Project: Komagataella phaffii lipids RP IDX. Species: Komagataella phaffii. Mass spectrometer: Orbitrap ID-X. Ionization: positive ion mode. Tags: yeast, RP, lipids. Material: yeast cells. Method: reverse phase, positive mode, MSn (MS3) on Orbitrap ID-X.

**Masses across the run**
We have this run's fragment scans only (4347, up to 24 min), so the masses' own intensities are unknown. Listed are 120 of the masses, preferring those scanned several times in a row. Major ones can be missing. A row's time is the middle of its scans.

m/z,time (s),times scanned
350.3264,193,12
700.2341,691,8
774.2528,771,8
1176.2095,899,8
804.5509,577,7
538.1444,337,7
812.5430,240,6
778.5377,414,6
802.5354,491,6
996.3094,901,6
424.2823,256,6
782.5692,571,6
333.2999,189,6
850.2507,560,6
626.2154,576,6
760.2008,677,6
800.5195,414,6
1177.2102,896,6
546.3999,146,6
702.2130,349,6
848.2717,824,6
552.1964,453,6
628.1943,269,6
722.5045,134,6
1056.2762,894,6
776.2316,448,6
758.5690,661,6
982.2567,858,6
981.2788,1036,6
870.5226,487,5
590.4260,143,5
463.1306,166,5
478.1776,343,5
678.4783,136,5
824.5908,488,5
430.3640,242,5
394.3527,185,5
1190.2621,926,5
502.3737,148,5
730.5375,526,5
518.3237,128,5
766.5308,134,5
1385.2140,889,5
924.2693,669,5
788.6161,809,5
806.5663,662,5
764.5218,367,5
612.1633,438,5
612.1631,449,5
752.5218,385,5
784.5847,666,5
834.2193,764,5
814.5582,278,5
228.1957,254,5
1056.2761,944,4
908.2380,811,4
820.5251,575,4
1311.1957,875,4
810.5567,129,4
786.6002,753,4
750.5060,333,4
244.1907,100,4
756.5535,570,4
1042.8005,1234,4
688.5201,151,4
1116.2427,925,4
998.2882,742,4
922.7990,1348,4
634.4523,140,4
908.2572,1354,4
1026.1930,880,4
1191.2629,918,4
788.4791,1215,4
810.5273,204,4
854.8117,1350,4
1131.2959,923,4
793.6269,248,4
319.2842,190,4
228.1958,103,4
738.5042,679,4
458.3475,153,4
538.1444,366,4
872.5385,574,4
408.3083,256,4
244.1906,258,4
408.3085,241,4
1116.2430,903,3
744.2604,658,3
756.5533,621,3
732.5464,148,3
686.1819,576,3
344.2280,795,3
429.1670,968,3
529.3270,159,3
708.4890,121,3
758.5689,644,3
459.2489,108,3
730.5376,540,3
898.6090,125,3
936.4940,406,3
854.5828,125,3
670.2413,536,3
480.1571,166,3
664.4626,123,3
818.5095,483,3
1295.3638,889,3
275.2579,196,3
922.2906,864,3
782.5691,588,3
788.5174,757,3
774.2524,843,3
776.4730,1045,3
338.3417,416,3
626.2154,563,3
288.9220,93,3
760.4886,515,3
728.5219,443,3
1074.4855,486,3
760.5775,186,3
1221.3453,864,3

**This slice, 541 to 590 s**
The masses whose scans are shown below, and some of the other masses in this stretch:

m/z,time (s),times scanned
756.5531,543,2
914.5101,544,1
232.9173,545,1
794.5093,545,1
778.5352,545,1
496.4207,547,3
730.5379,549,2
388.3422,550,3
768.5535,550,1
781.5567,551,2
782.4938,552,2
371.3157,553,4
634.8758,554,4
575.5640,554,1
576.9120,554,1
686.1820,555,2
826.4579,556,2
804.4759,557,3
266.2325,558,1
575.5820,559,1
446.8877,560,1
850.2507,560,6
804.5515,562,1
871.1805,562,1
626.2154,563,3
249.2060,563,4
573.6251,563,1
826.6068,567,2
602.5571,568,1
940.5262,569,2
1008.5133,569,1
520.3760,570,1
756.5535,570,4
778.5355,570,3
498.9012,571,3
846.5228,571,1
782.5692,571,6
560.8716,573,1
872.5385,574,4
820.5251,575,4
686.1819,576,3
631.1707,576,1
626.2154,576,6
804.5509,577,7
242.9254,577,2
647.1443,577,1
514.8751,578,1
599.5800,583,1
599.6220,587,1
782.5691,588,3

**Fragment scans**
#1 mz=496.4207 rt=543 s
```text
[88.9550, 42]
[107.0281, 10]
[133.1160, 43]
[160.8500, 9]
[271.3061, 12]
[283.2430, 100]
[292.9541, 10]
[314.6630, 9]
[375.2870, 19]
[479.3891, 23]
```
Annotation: Best ion formula, uncertain: C26H58NO7+. This scan alone may not settle the call. Much of the strong signal is not assigned to this ion.

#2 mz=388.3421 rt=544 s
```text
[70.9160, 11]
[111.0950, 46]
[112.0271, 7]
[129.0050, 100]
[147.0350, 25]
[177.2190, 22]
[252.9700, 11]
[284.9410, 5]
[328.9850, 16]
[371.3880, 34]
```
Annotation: Best ion formula, uncertain: C22H46NO4+. Much of the strong signal is not assigned to this ion.

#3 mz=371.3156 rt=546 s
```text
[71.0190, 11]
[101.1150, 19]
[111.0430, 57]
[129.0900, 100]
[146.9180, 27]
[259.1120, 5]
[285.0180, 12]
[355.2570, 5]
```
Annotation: Best ion formula, uncertain: C22H43O4+.
Peaks: 111.0430 = C6H7O2+; 129.0900 = C7H13O2+

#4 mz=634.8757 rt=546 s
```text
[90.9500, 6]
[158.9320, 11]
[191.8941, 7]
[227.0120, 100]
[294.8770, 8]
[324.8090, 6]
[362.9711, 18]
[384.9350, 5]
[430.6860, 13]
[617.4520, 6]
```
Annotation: Likely salt cluster ion.

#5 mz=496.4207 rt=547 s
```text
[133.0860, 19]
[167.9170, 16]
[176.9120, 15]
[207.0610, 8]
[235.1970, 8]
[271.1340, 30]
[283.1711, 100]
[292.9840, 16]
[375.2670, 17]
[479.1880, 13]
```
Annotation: C26H58NO7+; most likely C26H54O7 as [M+NH4]+. No structure assigned. Much of the strong signal is not assigned to this ion.

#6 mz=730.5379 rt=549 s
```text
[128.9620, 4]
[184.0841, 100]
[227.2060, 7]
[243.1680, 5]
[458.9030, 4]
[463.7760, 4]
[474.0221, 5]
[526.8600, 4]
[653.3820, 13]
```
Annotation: Composition C40H77NO8P+; not identified further. This scan alone may not settle the call.

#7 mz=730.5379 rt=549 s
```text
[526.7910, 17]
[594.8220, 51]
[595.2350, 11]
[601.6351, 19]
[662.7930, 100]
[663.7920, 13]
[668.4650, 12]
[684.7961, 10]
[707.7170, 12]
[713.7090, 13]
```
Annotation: Best ion formula, uncertain: C40H77NO8P+. Much of the strong signal is not assigned to this ion.

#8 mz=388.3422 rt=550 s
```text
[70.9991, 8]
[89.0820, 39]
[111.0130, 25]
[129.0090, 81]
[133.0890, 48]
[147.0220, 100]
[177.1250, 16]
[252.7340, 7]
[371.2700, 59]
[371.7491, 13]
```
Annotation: Best ion formula, uncertain: C22H46NO4+. This scan alone may not settle the call. Much of the strong signal is not assigned to this ion.

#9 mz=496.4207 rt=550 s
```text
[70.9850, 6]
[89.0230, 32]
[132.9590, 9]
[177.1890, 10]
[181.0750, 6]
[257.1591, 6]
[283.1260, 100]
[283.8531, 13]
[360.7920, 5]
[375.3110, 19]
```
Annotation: Best ion formula, uncertain: C26H58NO7+. This scan alone may not settle the call. Much of the strong signal is not assigned to this ion.

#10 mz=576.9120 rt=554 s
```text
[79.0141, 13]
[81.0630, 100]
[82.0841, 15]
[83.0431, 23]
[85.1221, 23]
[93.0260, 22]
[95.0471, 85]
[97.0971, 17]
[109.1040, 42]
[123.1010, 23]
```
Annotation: No formula scored well. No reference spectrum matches.

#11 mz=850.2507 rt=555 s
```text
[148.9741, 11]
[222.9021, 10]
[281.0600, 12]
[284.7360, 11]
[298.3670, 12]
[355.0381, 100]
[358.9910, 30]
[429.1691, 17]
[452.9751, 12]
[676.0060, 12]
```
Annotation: Likely siloxane background ion. This scan alone may not settle the call.

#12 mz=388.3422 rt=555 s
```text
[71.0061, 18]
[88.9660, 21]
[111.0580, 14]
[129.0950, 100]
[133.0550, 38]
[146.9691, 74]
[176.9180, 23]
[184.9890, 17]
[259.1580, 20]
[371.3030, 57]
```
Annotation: Best ion formula, uncertain: C22H46NO4+. This scan alone may not settle the call. Much of the strong signal is not assigned to this ion.

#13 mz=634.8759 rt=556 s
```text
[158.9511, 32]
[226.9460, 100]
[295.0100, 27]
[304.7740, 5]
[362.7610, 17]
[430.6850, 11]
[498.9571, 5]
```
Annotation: Likely salt cluster ion.

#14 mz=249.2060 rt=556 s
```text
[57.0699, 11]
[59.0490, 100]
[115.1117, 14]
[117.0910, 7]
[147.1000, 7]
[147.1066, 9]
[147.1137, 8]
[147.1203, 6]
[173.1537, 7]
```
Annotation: C13H29O4+; most likely C13H28O4 as [M+H]+. No structure assigned.
Peaks: 57.0699 = C4H9+ loss of C9H20O4; 59.0490 = C3H7O+ loss of C10H22O3; 115.1117 = C7H15O+ loss of C6H14O3; 117.0910 = C6H13O2+ loss of C7H16O2; 173.1537 = C10H21O2+ loss of C3H8O2
Ranked candidates for C13H28O4 [M+H]+: 0.11 Tri(propylene glycol) butyl ether, CCCCOCC(C)OCC(C)OCC(C)O; 0.04 2-[2-(2-butoxypropoxy)propoxy]propan-1-ol, CCCCOC(C)COC(C)COC(C)CO; 0.03 3-[3-(3-butoxypropoxy)propoxy]propan-1-ol, CCCCOCCCOCCCOCCCO; 0.82 not listed

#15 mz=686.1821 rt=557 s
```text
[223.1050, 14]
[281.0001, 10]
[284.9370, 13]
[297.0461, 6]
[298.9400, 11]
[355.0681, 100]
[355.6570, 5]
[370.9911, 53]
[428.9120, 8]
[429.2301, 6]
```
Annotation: Likely siloxane background ion. This scan alone may not settle the call.

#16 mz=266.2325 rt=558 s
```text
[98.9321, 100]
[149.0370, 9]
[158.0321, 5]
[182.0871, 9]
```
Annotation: Best ion formula, uncertain: C13H32NO4+. Another ion of the same compound would help confirm this. Much of the strong signal is not assigned to this ion.

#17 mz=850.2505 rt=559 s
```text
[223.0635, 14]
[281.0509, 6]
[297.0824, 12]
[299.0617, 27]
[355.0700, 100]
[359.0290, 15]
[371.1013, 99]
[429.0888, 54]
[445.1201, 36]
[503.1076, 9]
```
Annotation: Likely siloxane background ion.

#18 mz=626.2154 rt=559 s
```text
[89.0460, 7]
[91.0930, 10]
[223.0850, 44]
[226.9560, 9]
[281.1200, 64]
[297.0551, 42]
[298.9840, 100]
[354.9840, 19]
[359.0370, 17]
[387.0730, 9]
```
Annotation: Likely siloxane background ion. This scan alone may not settle the call.

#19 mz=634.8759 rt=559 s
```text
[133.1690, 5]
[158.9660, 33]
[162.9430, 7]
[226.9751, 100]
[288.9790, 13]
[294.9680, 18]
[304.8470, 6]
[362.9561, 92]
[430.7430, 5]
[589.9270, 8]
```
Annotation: Likely salt cluster ion.

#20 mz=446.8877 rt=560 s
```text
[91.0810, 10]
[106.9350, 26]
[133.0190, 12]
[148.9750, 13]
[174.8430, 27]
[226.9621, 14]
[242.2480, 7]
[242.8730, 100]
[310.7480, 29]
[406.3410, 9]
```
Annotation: Likely inorganic or metal-containing ion.

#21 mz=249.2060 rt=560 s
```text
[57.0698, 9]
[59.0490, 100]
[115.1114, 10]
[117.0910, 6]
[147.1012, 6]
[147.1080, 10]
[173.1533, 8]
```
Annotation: C13H29O4+; most likely C13H28O4 as [M+H]+. No structure assigned.
Peaks: 57.0698 = C4H9+ loss of C9H20O4; 59.0490 = C3H7O+ loss of C10H22O3; 115.1114 = C7H15O+ loss of C6H14O3; 117.0910 = C6H13O2+ loss of C7H16O2; 147.1012 = C7H15O3+ loss of C6H14O; 173.1533 = C10H21O2+ loss of C3H8O2
Ranked candidates for C13H28O4 [M+H]+: 0.11 Tri(propylene glycol) butyl ether, CCCCOCC(C)OCC(C)OCC(C)O; 0.04 2-[2-(2-butoxypropoxy)propoxy]propan-1-ol, CCCCOC(C)COC(C)COC(C)CO; 0.03 3-[3-(3-butoxypropoxy)propoxy]propan-1-ol, CCCCOCCCOCCCOCCCO; 0.82 not listed

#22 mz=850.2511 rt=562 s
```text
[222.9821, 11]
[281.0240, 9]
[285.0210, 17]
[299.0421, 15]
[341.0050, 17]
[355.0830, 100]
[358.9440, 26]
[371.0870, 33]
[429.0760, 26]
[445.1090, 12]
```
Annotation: Likely siloxane background ion. This scan alone may not settle the call.

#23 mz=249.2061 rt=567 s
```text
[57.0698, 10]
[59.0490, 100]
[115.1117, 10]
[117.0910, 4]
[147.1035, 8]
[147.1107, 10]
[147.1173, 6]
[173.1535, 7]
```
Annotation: C13H29O4+; most likely C13H28O4 as [M+H]+. No structure assigned.
Peaks: 57.0698 = C4H9+ loss of C9H20O4; 59.0490 = C3H7O+ loss of C10H22O3; 115.1117 = C7H15O+ loss of C6H14O3; 117.0910 = C6H13O2+ loss of C7H16O2; 147.1173 = C11H15+; 173.1535 = C10H21O2+ loss of C3H8O2
Ranked candidates for C13H28O4 [M+H]+: 0.11 Tri(propylene glycol) butyl ether, CCCCOCC(C)OCC(C)OCC(C)O; 0.04 2-[2-(2-butoxypropoxy)propoxy]propan-1-ol, CCCCOC(C)COC(C)COC(C)CO; 0.03 3-[3-(3-butoxypropoxy)propoxy]propan-1-ol, CCCCOCCCOCCCOCCCO; 0.82 not listed

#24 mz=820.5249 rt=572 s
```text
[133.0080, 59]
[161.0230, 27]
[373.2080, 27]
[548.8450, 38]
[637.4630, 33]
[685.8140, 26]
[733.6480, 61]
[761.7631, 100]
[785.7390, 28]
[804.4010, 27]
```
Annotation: Best ion formula, uncertain: C44H80KNO8P+. Another ion of the same compound would help confirm this.

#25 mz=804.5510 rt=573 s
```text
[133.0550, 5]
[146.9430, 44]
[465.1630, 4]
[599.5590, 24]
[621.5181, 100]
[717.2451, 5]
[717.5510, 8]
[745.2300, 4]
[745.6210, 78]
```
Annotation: Composition C44H80NNaO8P+; not identified further. This scan alone may not settle the call.

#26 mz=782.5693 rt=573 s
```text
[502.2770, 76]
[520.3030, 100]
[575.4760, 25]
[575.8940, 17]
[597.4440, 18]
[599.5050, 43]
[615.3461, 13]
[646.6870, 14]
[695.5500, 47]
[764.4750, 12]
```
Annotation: Best ion formula, uncertain: C44H81NO8P+.

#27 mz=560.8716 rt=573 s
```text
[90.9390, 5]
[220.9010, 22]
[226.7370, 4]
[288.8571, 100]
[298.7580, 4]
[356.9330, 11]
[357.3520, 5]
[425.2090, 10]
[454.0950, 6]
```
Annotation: Likely inorganic or metal-containing ion.

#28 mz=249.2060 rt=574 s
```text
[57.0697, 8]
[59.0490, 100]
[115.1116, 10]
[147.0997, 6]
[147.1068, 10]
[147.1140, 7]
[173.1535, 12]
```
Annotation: C13H29O4+; most likely C13H28O4 as [M+H]+. No structure assigned.
Peaks: 57.0697 = C4H9+ loss of C9H20O4; 59.0490 = C3H7O+ loss of C10H22O3; 115.1116 = C7H15O+ loss of C6H14O3; 173.1535 = C10H21O2+ loss of C3H8O2
Ranked candidates for C13H28O4 [M+H]+: 0.11 Tri(propylene glycol) butyl ether, CCCCOCC(C)OCC(C)OCC(C)O; 0.04 2-[2-(2-butoxypropoxy)propoxy]propan-1-ol, CCCCOC(C)COC(C)COC(C)CO; 0.03 3-[3-(3-butoxypropoxy)propoxy]propan-1-ol, CCCCOCCCOCCCOCCCO; 0.82 not listed

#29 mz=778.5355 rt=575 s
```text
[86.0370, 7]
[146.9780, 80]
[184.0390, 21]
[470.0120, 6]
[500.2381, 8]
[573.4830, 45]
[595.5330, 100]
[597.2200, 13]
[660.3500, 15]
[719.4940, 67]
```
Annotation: A weak lead: PC 34:3, C42H78NO8P, [M+Na]+.

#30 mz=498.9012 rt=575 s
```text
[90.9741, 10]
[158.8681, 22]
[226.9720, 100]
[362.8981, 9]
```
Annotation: Likely salt cluster ion.

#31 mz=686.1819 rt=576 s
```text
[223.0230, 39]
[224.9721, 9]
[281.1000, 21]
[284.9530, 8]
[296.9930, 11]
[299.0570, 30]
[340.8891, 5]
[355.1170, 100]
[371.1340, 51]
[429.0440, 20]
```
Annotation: Likely siloxane background ion. This scan alone may not settle the call.

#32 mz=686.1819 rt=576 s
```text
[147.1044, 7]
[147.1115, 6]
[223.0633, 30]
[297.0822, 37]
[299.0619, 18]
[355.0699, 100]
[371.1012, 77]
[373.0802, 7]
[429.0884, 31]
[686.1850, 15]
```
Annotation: Likely siloxane background ion.

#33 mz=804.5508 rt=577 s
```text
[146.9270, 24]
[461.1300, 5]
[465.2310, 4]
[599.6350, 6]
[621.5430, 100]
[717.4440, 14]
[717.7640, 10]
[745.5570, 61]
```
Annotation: C44H80NNaO8P+; most likely C44H80NO8P as [M+Na]+. No structure assigned. This scan alone may not settle the call.
Peaks: 717.4440 = C39H67NaO8P+ loss of C5H13N

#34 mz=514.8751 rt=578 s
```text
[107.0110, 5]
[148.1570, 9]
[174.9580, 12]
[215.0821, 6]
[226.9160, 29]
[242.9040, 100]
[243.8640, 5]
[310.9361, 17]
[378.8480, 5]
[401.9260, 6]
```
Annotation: Likely inorganic or metal-containing ion.

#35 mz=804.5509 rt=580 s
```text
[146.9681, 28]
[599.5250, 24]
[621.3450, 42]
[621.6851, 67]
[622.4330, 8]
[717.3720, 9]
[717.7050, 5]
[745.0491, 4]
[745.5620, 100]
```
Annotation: Composition C44H80NNaO8P+; not identified further. This scan alone may not settle the call.

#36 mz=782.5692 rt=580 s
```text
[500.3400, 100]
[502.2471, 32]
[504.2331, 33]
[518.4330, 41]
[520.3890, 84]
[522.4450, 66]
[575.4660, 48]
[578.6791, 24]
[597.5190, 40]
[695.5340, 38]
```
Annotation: Best ion formula, uncertain: C44H81NO8P+.

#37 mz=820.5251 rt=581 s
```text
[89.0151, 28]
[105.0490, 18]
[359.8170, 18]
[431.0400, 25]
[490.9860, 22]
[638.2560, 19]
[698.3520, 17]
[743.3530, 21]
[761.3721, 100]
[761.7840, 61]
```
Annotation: Elutes with scan 33, and together they fit one molecule, C44H80NO8P, as [M+Na]+ there and [M+K]+ here. So this ion is probably C44H80KNO8P+.

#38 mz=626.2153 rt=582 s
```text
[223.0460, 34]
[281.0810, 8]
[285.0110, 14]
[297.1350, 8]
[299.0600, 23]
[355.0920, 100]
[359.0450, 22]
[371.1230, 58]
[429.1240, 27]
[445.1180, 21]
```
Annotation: Likely siloxane background ion. This scan alone may not settle the call.

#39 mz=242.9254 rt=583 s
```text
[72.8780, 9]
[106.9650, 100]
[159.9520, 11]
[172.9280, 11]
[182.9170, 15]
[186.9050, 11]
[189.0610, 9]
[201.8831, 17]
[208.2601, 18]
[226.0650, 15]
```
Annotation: Likely inorganic or metal-containing ion.

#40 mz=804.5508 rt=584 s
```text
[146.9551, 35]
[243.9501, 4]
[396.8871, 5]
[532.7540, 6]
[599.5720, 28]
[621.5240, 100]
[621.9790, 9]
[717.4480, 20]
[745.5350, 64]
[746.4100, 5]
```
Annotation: C44H80NNaO8P+; most likely C44H80NO8P as [M+Na]+. No structure assigned. Class: Glycerophospholipids. This scan alone may not settle the call.
Peaks: 599.5720 = C39H76NaO2+; 621.5240 = C42H69O3+; 745.5350 = C42H77NNaO6P+•

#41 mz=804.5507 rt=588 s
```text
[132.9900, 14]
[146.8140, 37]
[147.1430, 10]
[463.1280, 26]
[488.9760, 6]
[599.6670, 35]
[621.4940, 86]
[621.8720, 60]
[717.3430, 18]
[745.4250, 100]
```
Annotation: Best ion formula, uncertain: C44H80NNaO8P+.

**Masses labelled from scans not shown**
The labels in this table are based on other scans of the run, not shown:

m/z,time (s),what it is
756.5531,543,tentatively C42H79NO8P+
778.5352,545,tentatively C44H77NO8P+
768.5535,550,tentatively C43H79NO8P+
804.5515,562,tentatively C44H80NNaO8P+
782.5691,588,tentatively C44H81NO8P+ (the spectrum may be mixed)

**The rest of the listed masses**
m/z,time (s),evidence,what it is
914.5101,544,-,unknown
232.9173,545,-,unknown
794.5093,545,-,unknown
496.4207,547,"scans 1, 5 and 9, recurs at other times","probably C26H54O7 [M+NH4]+ (the spectrum may be mixed) (perhaps background, or a peak's tail)"
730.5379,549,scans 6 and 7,probably C40H77NO8P+
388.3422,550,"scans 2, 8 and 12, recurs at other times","tentatively C22H46NO4+ (the spectrum may be mixed) (perhaps background, or a peak's tail)"
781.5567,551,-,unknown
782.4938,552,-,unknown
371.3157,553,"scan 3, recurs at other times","tentatively C22H43O4+ (perhaps background, or a peak's tail)"
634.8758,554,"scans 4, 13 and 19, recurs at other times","probably a salt cluster ion (perhaps background, or a peak's tail)"
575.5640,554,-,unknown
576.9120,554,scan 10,unknown
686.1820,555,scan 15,probably a siloxane background ion
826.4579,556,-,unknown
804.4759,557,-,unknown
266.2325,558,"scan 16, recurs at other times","tentatively C13H32NO4+ (the spectrum may be mixed) (perhaps background, or a peak's tail)"
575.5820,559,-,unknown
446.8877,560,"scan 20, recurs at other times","probably an inorganic or metal-containing ion (perhaps background, or a peak's tail)"
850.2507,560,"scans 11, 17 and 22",probably a siloxane background ion
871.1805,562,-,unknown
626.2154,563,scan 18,probably a siloxane background ion
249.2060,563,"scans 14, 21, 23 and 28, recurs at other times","probably C13H28O4 [M+H]+ (perhaps background, or a peak's tail)"
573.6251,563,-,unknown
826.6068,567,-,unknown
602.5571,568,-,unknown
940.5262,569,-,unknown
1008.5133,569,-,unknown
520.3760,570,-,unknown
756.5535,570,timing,probably [M+H]+ of the molecule that gives 778.5355 (tentatively PC 34:3)
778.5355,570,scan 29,"tentatively PC 34:3, C42H78NO8P [M+Na]+"
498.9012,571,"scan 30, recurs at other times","probably a salt cluster ion (perhaps background, or a peak's tail)"
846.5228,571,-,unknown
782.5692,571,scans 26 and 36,tentatively C44H81NO8P+
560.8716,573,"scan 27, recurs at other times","probably an inorganic or metal-containing ion (perhaps background, or a peak's tail)"
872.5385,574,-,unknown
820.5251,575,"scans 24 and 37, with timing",probably [M+K]+ of the molecule that gives 804.5509 (C44H80NO8P)
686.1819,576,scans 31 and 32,probably a siloxane background ion
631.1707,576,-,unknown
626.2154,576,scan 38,probably a siloxane background ion
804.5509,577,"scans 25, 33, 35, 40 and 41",probably C44H80NO8P [M+Na]+
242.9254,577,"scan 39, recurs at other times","probably an inorganic or metal-containing ion (perhaps background, or a peak's tail)"
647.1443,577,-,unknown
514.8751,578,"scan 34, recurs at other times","probably an inorganic or metal-containing ion (perhaps background, or a peak's tail)"
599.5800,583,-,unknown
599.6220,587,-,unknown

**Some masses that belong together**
- At 570 s, 2 masses probably come from one molecule, tentatively PC 34:3 (C42H78NO8P): 778.5355 [M+Na]+ and 756.5535 [M+H]+.
- At 577 s, 2 masses probably come from one molecule, C44H80NO8P: 804.5509 [M+Na]+ and 820.5251 [M+K]+.